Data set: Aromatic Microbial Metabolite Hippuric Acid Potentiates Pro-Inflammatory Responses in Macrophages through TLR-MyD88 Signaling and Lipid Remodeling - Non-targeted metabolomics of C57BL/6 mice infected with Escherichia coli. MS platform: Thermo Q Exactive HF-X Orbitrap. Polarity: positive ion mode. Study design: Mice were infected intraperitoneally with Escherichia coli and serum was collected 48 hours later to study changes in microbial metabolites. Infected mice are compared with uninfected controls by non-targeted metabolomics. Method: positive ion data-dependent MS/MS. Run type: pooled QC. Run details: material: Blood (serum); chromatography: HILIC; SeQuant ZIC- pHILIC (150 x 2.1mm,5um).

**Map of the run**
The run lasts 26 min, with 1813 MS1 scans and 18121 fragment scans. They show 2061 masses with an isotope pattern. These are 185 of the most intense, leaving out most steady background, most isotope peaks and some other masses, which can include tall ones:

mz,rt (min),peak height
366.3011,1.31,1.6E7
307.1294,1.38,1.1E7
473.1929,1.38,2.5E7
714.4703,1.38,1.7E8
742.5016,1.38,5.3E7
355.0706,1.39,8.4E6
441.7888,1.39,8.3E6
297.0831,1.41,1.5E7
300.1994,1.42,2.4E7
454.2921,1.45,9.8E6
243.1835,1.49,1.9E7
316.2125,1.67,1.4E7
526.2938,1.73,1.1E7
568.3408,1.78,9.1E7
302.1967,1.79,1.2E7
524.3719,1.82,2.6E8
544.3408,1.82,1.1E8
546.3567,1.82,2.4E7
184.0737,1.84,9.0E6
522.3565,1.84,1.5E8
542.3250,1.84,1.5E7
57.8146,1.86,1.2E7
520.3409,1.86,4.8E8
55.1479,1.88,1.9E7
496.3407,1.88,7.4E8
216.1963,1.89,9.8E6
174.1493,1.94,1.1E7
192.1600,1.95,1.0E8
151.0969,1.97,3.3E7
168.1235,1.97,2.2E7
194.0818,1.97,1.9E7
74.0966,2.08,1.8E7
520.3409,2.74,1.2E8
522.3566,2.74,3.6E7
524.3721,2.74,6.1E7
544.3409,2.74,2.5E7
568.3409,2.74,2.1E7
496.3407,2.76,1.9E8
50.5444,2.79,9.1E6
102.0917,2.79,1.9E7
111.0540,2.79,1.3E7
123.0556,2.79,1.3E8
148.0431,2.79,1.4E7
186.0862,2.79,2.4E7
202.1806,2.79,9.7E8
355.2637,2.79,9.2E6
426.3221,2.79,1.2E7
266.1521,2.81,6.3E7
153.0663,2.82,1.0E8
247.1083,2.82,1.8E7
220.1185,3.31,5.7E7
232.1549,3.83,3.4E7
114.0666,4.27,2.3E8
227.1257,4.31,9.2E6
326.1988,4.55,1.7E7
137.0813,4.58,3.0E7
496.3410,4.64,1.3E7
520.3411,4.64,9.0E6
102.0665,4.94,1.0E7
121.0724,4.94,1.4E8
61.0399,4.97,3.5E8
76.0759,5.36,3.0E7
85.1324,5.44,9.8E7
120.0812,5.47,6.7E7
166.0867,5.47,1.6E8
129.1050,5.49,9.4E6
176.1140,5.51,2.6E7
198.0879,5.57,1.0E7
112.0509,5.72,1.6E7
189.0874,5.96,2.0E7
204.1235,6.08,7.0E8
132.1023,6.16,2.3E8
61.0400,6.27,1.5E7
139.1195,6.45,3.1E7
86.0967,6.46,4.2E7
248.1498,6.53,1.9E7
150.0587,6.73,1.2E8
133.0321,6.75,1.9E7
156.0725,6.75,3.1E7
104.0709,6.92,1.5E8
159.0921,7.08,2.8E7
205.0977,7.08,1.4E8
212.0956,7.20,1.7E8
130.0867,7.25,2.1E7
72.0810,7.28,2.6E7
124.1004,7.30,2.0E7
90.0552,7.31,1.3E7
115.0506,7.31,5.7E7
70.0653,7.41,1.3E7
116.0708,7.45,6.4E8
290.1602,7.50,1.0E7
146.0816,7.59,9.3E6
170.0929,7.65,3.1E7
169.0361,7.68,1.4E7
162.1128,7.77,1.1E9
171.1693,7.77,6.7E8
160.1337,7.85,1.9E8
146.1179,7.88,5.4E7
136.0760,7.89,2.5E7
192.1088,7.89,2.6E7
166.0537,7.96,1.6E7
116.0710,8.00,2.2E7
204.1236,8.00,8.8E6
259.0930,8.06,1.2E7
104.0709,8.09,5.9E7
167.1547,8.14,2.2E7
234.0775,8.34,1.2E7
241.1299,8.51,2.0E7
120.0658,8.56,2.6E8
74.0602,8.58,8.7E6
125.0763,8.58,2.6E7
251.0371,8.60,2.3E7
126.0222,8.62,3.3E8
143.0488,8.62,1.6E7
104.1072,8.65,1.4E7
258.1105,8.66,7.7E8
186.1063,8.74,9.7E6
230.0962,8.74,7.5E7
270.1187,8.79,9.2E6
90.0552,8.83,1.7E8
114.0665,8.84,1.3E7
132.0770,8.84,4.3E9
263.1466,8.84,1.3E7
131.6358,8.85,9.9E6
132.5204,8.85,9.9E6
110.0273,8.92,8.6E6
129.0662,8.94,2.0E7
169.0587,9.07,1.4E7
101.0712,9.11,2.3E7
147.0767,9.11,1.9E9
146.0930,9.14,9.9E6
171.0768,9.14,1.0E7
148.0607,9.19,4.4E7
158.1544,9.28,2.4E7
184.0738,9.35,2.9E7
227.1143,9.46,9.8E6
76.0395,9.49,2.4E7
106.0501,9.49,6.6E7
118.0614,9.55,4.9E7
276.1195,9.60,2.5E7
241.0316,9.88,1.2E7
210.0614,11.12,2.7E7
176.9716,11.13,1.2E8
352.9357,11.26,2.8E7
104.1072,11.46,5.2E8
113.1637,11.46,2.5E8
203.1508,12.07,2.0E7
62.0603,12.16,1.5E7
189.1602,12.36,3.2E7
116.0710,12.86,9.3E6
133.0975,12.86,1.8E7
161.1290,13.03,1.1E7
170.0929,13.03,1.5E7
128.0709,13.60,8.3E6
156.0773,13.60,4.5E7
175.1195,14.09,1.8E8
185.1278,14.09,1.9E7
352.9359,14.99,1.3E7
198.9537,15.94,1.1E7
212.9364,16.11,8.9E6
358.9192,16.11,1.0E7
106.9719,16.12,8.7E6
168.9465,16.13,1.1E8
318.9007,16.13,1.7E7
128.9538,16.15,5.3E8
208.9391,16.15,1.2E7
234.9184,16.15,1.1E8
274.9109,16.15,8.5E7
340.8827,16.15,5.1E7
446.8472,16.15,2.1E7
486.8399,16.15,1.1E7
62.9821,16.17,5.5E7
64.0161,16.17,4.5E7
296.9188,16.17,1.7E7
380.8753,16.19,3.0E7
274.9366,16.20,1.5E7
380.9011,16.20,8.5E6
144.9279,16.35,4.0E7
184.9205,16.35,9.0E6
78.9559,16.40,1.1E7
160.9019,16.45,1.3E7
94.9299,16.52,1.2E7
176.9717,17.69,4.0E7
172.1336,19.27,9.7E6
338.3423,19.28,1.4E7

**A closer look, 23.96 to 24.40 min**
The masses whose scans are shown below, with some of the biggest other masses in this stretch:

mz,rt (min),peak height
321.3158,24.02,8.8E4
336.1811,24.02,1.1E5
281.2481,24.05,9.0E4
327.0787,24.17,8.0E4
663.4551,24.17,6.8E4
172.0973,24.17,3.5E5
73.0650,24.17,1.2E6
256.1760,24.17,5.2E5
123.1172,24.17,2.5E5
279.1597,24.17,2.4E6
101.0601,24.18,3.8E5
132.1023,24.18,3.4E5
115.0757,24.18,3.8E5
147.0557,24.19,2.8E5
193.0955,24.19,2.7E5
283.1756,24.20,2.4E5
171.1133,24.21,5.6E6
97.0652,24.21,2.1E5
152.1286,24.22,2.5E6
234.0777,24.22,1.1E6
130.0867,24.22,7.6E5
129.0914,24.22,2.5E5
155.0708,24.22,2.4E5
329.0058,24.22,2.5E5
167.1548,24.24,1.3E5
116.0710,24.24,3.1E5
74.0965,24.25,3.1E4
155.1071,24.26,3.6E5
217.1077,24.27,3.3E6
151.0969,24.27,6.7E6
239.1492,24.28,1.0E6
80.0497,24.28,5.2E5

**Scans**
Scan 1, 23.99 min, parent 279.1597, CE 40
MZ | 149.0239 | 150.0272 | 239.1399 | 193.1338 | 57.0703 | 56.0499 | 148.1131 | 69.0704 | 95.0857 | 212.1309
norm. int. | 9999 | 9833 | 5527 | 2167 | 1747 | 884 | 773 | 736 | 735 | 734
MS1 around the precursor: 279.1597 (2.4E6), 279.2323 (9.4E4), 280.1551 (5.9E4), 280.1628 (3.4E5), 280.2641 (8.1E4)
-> Ion C16H23O4+, likely [M+H]+ of C16H22O4; structure open. Much of the strong signal is not assigned to this ion.

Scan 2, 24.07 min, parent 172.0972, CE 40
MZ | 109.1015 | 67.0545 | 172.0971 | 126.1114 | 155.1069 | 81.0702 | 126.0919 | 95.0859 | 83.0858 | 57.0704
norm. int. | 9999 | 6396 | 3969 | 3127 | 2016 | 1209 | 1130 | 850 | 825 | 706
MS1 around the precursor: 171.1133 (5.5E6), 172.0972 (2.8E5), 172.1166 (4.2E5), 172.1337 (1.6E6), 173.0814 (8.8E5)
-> Composition C8H14NO3+; not identified further. The spectrum may be mixed.

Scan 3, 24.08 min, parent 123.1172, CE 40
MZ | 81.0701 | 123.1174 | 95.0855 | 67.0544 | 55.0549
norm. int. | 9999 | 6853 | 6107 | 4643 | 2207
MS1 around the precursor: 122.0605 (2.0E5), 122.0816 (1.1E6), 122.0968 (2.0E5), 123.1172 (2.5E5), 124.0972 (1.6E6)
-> Composition C9H15+; not identified further. (p = 1.00).
Peak formulas, by exact mass:
- 123.1174: C9H15+ (precursor)
- 95.0855: C7H11+ (loss of C2H4)
- 81.0701: C6H9+ (loss of C3H6)
- 67.0544: C5H7+ (loss of C4H8)
- 55.0549: C4H7+ (loss of C5H8)

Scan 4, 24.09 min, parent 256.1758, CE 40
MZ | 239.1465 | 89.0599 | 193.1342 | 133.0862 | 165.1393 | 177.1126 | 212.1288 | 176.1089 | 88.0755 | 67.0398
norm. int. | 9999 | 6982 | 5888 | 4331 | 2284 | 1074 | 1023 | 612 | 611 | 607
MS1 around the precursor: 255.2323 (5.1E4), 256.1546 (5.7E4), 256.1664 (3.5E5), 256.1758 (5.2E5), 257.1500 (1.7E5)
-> Ion formula probably C10H26NO6+. The call may need more than this one scan.

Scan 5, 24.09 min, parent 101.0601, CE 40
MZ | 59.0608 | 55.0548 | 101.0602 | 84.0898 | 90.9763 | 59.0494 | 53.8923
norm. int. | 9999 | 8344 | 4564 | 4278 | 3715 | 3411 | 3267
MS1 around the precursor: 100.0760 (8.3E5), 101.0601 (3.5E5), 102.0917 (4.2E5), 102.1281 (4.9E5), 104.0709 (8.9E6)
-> Composition C5H9O2+; not identified further. This scan alone may not settle the call.

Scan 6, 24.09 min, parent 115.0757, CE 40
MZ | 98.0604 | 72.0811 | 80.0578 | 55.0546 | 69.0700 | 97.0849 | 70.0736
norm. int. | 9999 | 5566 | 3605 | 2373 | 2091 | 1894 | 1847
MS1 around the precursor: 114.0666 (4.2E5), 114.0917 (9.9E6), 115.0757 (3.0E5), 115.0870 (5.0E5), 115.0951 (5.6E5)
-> Ion C6H11O2+, likely [M+H]+ of C6H10O2; structure open. The spectrum may be mixed.

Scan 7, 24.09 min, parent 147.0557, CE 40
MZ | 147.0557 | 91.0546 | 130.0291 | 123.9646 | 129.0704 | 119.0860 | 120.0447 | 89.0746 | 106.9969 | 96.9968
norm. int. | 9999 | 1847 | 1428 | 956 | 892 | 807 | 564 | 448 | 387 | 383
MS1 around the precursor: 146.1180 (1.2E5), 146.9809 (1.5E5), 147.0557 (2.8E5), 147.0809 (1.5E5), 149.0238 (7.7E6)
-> Ion C8H7N2O+, likely [M+H]+ of C8H6N2O; structure open. The spectrum may be mixed.

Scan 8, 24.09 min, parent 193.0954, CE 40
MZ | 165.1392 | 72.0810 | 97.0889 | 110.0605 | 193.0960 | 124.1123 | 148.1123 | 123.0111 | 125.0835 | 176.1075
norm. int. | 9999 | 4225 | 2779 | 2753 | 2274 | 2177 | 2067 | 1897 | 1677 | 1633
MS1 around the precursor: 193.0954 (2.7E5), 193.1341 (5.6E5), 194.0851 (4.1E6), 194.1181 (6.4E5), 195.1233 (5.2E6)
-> Composition C8H14N2NaO2+; not identified further. Another ion of the same compound would help confirm this. The spectrum may be mixed.

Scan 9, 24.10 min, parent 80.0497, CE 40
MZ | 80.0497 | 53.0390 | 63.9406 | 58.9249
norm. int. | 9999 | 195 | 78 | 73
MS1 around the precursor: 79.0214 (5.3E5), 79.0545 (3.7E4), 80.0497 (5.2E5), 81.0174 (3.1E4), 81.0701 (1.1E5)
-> Composition C5H6N+; not identified further. (p = 1.00).
Peak formulas, by exact mass:
- 80.0497: C5H6N+ (precursor)
- 53.0390: C4H5+ (loss of HCN)

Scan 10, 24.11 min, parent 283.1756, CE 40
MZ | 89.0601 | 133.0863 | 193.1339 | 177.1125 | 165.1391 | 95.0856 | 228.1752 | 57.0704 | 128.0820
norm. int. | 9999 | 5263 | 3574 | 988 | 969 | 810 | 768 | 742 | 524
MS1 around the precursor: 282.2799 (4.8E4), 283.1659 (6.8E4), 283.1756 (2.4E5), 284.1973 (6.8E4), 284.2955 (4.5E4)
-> [M+H]+ of C12H26O7; best candidate, uncertain: Hexaethylene glycol, OCCOCCOCCOCCOCCOCCO. (p = 0.62). Class: Organooxygen compounds.
Candidates for C12H26O7 [M+H]+, with the chance of each:
- Hexaethylene glycol, OCCOCCOCCOCCOCCOCCO (62%)
- other (38%)
Peak formulas, by exact mass:
- 177.1125: C8H17O4+ (loss of C4H10O3)
- 133.0863: C6H13O3+ (loss of C6H14O4)
- 95.0856: C7H11+
- 89.0601: C4H9O2+ (loss of C8H18O5)
- 57.0704: C4H9+

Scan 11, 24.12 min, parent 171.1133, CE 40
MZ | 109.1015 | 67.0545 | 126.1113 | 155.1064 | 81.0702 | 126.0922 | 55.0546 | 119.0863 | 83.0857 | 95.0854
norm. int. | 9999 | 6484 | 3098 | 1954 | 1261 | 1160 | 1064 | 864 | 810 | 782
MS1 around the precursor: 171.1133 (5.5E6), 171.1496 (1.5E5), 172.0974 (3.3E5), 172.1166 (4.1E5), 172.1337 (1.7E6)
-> Composition C8H15N2O2+; not identified further.

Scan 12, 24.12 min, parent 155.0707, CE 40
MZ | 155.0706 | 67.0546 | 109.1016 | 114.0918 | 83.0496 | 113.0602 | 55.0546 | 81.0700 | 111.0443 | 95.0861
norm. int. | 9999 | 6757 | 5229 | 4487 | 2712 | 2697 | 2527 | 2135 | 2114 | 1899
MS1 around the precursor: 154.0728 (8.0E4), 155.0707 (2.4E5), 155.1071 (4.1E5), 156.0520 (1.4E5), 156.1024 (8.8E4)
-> Composition C8H11O3+; not identified further. (p = 0.99).
Peak formulas, by exact mass:
- 155.0706: C8H11O3+ (precursor)
- 113.0602: C6H9O2+ (loss of C2H2O)
- 111.0443: C6H7O2+ (loss of C2H4O)
- 83.0496: C5H7O+ (loss of C3H4O2)
- 81.0700: C6H9+ (loss of C2H2O3)
- 67.0546: C5H7+ (loss of C3H4O3)
- 55.0546: C4H7+ (loss of C4H4O3)

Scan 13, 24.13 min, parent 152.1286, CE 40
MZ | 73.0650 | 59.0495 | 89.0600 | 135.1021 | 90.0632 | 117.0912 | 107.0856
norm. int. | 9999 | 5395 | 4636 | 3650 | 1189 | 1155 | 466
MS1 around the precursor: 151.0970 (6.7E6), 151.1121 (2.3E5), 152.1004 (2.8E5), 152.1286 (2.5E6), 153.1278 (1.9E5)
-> Ion C6H18NO3+, likely [M+NH4]+ of C6H14O3; structure open. (p = 0.96). Class: Organooxygen compounds.
Candidates for C6H14O3 [M+NH4]+, with the chance of each:
- 2-(2-Ethoxyethoxy)ethanol, CCOCCOCCO (60%)
- other (40%)
Peak formulas, by exact mass:
- 135.1021: C6H15O3+ (loss of NH3)
- 117.0912: C6H13O2+ (loss of H2O + NH3)
- 89.0600: C4H9O2+
- 73.0650: C4H9O+
- 59.0495: C3H7O+

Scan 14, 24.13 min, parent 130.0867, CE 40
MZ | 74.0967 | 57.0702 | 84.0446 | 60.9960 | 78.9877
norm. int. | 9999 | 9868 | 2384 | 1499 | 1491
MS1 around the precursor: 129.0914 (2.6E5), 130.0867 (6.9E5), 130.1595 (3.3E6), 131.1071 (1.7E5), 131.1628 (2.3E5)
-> Ion C6H12NO2+, likely [M+H]+ of C6H11NO2; structure open. (p = 0.94).
Candidates for C6H11NO2 [M+H]+, with the chance of each:
- Pipecolic acid, O=C(O)C1CCCCN1 (37%)
- N-(2-methylpropyl)-2-oxoacetamide, CC(C)CNC(=O)C=O (4%)
- other (59%)
Peak formulas, by exact mass:
- 84.0446: C4H6NO+ (loss of C2H6O)
- 74.0967: C4H12N+ (loss of C2O2)
- 57.0702: C4H9+ (loss of C2H3NO2)

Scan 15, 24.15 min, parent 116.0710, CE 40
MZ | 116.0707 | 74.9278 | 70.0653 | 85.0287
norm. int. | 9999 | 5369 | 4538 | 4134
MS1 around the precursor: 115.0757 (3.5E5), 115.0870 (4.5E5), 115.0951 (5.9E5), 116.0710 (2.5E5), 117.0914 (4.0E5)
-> Ion C5H10NO2+, likely [M+H]+ of C5H9NO2; structure open. (p = 0.78) Class: Carboxylic acids and derivatives. The spectrum may be mixed.
Candidates for C5H9NO2 [M+H]+, with the chance of each:
- Proline, O=C(O)C1CCCN1 (41%)
- Allylglycine, C=CCC(N)C(=O)O (5%)
- 2-hydroxy-N-methylcyclopropane-1-carboxamide, CNC(=O)C1CC1O (3%)
- other (51%)
Peak formulas, by exact mass:
- 116.0707: C5H10NO2+ (precursor)
- 85.0287: C4H5O2+ (loss of CH5N)
- 70.0653: C4H8N+ (loss of CH2O2)

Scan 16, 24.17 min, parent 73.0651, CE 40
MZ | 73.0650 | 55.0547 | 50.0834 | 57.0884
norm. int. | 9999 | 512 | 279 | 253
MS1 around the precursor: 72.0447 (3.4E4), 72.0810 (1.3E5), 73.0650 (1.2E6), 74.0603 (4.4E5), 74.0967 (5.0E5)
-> Composition C4H9O+; not identified further. This scan alone may not settle the call.

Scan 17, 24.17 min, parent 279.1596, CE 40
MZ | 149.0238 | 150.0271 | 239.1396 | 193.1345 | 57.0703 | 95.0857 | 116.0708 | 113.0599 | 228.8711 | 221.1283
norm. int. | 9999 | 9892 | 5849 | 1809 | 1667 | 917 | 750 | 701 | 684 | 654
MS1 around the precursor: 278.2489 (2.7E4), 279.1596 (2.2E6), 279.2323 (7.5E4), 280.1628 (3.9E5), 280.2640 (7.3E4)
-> Ion C16H23O4+, likely [M+H]+ of C16H22O4; structure open. Much of the strong signal is not assigned to this ion.

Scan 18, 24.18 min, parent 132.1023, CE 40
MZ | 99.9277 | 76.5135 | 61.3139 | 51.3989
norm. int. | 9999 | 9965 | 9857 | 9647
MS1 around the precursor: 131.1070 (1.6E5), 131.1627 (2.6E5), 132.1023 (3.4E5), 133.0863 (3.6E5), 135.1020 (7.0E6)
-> Composition C6H14NO2+; not identified further. This scan alone may not settle the call. Much of the strong signal is not assigned to this ion.

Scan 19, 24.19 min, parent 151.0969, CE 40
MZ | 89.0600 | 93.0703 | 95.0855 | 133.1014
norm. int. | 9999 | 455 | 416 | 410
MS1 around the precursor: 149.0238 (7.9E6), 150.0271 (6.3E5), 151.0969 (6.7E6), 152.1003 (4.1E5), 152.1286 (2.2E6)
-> Tentatively Triethylene glycol, OCCOCCOCCO or a related isomer (C6H14O4, [M+H]+). (p = 0.52). Class: Organooxygen compounds.
Candidates for C6H14O4 [M+H]+, with the chance of each:
- Triethylene glycol, OCCOCCOCCO (45%)
- other (55%)
Peak formulas, by exact mass:
- 89.0600: C4H9O2+ (loss of C2H6O2)

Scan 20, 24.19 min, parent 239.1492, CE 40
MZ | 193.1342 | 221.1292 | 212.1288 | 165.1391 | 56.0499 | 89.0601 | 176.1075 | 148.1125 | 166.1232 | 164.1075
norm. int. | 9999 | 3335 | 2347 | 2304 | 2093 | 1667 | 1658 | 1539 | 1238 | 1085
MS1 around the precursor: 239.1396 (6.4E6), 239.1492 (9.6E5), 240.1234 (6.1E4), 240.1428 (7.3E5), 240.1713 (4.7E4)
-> Fragments with one fitting formula: 166.1232 C10H16NO+, 165.1391 C10H17N2+, 164.1075 C10H14NO+, 89.0601 C4H9O2+, 56.0499 C3H6N+. The spectrum may be mixed.

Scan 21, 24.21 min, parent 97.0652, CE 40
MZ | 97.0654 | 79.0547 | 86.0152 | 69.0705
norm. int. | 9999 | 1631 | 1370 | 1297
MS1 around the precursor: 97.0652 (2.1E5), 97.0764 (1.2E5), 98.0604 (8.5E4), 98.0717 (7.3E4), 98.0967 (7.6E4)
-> Ion C6H9O+, likely [M+H]+ of C6H8O; structure open. (p = 0.71) The spectrum may be mixed.
Candidates for C6H8O [M+H]+, with the chance of each:
- 2-cyclohexen-1-one, O=C1C=CCCC1 (38%)
- 3-methyl-2-cyclopenten-1-one, CC1=CC(=O)CC1 (6%)
- other (56%)
Peak formulas, by exact mass:
- 97.0654: C6H9O+ (precursor)
- 79.0547: C6H7+ (loss of H2O)
- 69.0705: C5H9+ (loss of CO)

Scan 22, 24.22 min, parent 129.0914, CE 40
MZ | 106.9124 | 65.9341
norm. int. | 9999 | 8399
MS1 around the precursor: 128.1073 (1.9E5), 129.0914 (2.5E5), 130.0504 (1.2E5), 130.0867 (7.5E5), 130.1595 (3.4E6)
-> Composition C7H13O2+; not identified further. This scan alone may not settle the call. The spectrum may be mixed.

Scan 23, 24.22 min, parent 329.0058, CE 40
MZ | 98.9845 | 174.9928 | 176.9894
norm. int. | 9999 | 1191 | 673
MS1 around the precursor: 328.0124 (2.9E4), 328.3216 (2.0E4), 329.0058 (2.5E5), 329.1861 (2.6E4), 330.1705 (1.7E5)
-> Composition C9H19Cl3O4P+; not identified further. (p = 0.96) Class: Organic phosphoric acids and derivatives. The selected precursor is its M+2 isotope peak.

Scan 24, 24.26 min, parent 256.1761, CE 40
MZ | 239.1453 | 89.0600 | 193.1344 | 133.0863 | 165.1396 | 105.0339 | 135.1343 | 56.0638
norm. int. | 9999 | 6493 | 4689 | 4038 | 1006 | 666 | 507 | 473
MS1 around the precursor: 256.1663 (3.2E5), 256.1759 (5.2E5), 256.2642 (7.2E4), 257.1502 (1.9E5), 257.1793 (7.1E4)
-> Ion formula probably C10H26NO6+. The call may need more than this one scan.

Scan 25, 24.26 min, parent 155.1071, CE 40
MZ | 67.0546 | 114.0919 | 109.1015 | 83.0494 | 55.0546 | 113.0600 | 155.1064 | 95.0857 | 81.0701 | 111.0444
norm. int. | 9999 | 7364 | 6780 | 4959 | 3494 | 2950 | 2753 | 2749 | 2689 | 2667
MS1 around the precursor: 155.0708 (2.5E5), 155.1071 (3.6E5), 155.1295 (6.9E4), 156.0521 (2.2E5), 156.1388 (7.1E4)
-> Ion C9H15O2+, likely [M+H]+ of C9H14O2; structure open. (p = 0.90) The spectrum may be mixed.
Peak formulas, by exact mass:
- 155.1064: C9H15O2+ (precursor)
- 113.0600: C6H9O2+ (loss of C3H6)
- 111.0444: C6H7O2+ (loss of C3H8)
- 109.1015: C8H13+ (loss of CH2O2)
- 95.0857: C7H11+ (loss of C2H4O2)
- 83.0494: C5H7O+ (loss of C4H8O)
- 81.0701: C6H9+ (loss of C3H6O2)
- 67.0546: C5H7+ (loss of C4H8O2)
- 55.0546: C4H7+ (loss of C5H8O2)

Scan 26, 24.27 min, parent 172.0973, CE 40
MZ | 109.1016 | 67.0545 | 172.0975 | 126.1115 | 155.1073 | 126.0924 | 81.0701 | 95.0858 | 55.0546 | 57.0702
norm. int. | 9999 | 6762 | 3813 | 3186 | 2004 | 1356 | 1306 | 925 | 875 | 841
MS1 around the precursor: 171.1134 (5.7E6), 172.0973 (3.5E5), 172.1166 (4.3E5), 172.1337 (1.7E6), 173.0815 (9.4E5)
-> Composition C8H14NO3+; not identified further. The spectrum may be mixed.

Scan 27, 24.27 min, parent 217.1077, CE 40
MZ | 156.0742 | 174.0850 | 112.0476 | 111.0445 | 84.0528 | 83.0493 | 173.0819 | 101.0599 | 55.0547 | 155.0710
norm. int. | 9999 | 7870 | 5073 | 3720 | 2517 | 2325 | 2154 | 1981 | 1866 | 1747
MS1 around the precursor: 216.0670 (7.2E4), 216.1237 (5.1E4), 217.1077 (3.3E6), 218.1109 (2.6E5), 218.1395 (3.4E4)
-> Ion formula probably C10H17O5+. Another ion of the same compound would help confirm this. Much of the strong signal is not assigned to this ion.

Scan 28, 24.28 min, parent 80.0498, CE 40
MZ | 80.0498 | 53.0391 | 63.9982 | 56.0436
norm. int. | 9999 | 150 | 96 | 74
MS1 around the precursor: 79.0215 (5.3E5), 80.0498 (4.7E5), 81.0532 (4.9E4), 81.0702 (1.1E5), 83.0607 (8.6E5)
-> Composition C5H6N+; not identified further.

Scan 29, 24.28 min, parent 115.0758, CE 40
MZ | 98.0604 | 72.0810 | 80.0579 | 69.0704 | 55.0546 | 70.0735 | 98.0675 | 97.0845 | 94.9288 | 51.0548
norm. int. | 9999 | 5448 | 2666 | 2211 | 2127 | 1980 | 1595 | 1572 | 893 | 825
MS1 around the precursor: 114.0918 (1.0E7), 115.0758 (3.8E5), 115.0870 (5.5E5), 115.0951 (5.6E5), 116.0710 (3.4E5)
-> Ion C6H11O2+, likely [M+H]+ of C6H10O2; structure open. The spectrum may be mixed.

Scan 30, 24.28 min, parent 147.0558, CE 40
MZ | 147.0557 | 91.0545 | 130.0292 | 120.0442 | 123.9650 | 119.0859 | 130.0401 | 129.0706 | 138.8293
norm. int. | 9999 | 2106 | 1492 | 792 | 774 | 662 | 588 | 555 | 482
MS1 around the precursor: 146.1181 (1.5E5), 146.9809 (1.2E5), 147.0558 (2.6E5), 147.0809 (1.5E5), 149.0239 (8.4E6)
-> Ion C8H7N2O+, likely [M+H]+ of C8H6N2O; structure open. (p = 0.88) The spectrum may be mixed.
Candidates for C8H6N2O [M+H]+, with the chance of each:
- 2-benzofuran-1,3-diimine, N=C1OC(=N)c2ccccc21 (21%)
- 2-iminoindol-6-ol, N=C1C=c2ccc(O)cc2=N1 (10%)
- 4-quinazolinol, Oc1ncnc2ccccc12 (8%)
- 2H-phthalazin-1-one, O=c1[nH]ncc2ccccc12 (5%)
- 3-aminoisoindol-1-one, NC1=NC(=O)c2ccccc21 (4%)
- other (52%)
Peak formulas, by exact mass:
- 147.0557: C8H7N2O+ (precursor)
- 120.0442: C7H6NO+ (loss of HCN)
- 91.0545: C7H7+ (loss of CN2O)

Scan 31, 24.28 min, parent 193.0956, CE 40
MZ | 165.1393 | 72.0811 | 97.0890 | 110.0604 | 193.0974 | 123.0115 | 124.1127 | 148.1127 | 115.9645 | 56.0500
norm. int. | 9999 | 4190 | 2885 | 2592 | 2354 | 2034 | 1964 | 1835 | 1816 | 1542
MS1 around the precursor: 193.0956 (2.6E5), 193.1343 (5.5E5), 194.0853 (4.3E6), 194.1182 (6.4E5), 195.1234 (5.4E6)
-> Composition C8H14N2NaO2+; not identified further. Another ion of the same compound would help confirm this. The spectrum may be mixed.

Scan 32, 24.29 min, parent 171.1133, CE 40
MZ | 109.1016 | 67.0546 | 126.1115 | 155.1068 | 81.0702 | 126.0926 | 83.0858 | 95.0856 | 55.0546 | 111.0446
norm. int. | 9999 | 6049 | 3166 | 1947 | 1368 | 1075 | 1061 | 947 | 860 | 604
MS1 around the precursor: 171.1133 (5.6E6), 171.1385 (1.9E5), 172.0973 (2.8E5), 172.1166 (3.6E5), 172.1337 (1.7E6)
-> Composition C8H15N2O2+; not identified further.

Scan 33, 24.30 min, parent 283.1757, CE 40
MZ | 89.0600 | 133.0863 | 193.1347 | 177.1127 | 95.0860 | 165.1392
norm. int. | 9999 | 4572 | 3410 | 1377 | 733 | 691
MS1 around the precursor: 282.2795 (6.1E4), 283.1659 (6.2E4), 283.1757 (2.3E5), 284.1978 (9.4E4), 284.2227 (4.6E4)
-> Likely Hexaethylene glycol, OCCOCCOCCOCCOCCOCCO or a close isomer (C12H26O7, [M+H]+). (p = 0.79). Class: Organooxygen compounds.
Candidates for C12H26O7 [M+H]+, with the chance of each:
- Hexaethylene glycol, OCCOCCOCCOCCOCCOCCO (40%)
- other (60%)
Peak formulas, by exact mass:
- 177.1127: C8H17O4+ (loss of C4H10O3)
- 133.0863: C6H13O3+ (loss of C6H14O4)
- 95.0860: C7H11+
- 89.0600: C4H9O2+ (loss of C8H18O5)

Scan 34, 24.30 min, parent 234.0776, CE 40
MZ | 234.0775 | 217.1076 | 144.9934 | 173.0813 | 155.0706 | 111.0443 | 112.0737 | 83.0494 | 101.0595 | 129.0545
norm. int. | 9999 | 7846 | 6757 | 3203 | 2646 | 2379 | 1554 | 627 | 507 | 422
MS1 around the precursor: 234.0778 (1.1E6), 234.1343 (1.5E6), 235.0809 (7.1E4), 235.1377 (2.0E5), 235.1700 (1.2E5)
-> Ion C7H17NNaO4S+, likely [M+Na]+ of C7H17NO4S; structure open. The spectrum may be mixed.

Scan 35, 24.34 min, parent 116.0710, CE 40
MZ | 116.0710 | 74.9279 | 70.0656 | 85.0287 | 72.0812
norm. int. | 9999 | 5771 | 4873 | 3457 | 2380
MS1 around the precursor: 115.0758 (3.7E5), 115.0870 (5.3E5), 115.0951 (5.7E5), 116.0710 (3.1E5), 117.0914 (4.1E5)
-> Ion C5H10NO2+, likely [M+H]+ of C5H9NO2; structure open. (p = 0.78).
Candidates for C5H9NO2 [M+H]+, with the chance of each:
- Proline, O=C(O)C1CCCN1 (33%)
- Allylglycine, C=CCC(N)C(=O)O (5%)
- other (62%)
Peak formulas, by exact mass:
- 116.0710: C5H10NO2+ (precursor)
- 85.0287: C4H5O2+ (loss of CH5N)
- 72.0812: C4H10N+ (loss of CO2)
- 70.0656: C4H8N+ (loss of CH2O2)

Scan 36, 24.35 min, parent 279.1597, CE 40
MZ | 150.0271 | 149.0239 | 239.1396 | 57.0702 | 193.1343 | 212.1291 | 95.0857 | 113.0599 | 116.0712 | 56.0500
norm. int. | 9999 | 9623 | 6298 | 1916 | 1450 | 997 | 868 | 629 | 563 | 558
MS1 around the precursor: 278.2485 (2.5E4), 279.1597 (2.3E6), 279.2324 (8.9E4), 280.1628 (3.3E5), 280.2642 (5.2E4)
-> Composition C16H23O4+; not identified further. Much of the strong signal is not assigned to this ion.

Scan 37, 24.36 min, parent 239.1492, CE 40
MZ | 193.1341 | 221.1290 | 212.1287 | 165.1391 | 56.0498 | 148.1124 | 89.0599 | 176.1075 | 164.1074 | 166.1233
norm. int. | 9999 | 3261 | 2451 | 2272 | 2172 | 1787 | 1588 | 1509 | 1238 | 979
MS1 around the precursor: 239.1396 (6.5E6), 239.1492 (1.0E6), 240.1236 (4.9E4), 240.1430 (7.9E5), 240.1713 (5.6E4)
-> Fragments with one fitting formula: 166.1233 C10H16NO+, 165.1391 C10H17N2+, 164.1074 C10H14NO+, 89.0599 C4H9O2+, 56.0498 C3H6N+. The spectrum may be mixed.

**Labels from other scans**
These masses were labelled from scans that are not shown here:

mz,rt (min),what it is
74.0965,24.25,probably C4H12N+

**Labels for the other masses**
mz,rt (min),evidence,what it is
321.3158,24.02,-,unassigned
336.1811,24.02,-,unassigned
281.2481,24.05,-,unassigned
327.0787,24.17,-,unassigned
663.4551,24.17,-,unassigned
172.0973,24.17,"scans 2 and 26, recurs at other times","probably C8H14NO3+ (the spectrum may be mixed) (perhaps background, or a peak's tail)"
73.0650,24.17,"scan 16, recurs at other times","probably C4H9O+ (perhaps background, or a peak's tail)"
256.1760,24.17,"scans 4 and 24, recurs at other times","tentatively C10H26NO6+ (perhaps background, or a peak's tail)"
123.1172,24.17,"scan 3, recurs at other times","C9H15+ (perhaps background, or a peak's tail)"
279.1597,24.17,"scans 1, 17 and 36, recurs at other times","probably C16H22O4 [M+H]+ (the spectrum may be mixed) (perhaps background, or a peak's tail)"
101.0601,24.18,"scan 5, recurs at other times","probably C5H9O2+ (perhaps background, or a peak's tail)"
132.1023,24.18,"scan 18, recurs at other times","probably C6H14NO2+ (the spectrum may be mixed) (perhaps background, or a peak's tail)"
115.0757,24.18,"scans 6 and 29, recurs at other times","probably C6H10O2 [M+H]+ (the spectrum may be mixed) (perhaps background, or a peak's tail)"
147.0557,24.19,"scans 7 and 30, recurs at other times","probably C8H6N2O [M+H]+ (the spectrum may be mixed) (perhaps background, or a peak's tail)"
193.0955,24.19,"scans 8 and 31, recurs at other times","probably C8H14N2NaO2+ (the spectrum may be mixed) (perhaps background, or a peak's tail)"
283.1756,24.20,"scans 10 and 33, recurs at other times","likely Hexaethylene glycol or an isomer, C12H26O7 [M+H]+, usually a lab contaminant (perhaps background, or a peak's tail)"
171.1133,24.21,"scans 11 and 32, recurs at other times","probably C8H15N2O2+ (perhaps background, or a peak's tail)"
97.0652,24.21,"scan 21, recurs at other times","probably C6H8O [M+H]+ (the spectrum may be mixed) (perhaps background, or a peak's tail)"
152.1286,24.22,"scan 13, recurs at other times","probably C6H14O3 [M+NH4]+ (perhaps background, or a peak's tail)"
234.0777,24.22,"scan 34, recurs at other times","probably C7H17NO4S [M+Na]+ (the spectrum may be mixed) (perhaps background, or a peak's tail)"
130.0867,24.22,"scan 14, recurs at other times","probably C6H11NO2 [M+H]+ (perhaps background, or a peak's tail)"
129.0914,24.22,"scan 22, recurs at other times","probably C7H13O2+ (the spectrum may be mixed) (perhaps background, or a peak's tail)"
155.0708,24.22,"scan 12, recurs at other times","C8H11O3+ (perhaps background, or a peak's tail)"
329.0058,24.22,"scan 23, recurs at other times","perhaps an isotope peak of C9H19Cl3O4P+ (perhaps background, or a peak's tail)"
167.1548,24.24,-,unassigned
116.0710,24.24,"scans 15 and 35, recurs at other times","probably C5H9NO2 [M+H]+ (the spectrum may be mixed) (perhaps background, or a peak's tail)"
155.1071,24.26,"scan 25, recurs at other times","probably C9H14O2 [M+H]+ (the spectrum may be mixed) (perhaps background, or a peak's tail)"
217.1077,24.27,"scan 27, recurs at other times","tentatively C10H17O5+ (the spectrum may be mixed) (perhaps background, or a peak's tail)"
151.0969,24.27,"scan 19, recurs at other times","tentatively Triethylene glycol or an isomer, C6H14O4 [M+H]+, usually a lab contaminant (perhaps background, or a peak's tail)"
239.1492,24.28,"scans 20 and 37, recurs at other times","unassigned (perhaps background, or a peak's tail)"
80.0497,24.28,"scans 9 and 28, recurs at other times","C5H6N+ (perhaps background, or a peak's tail)"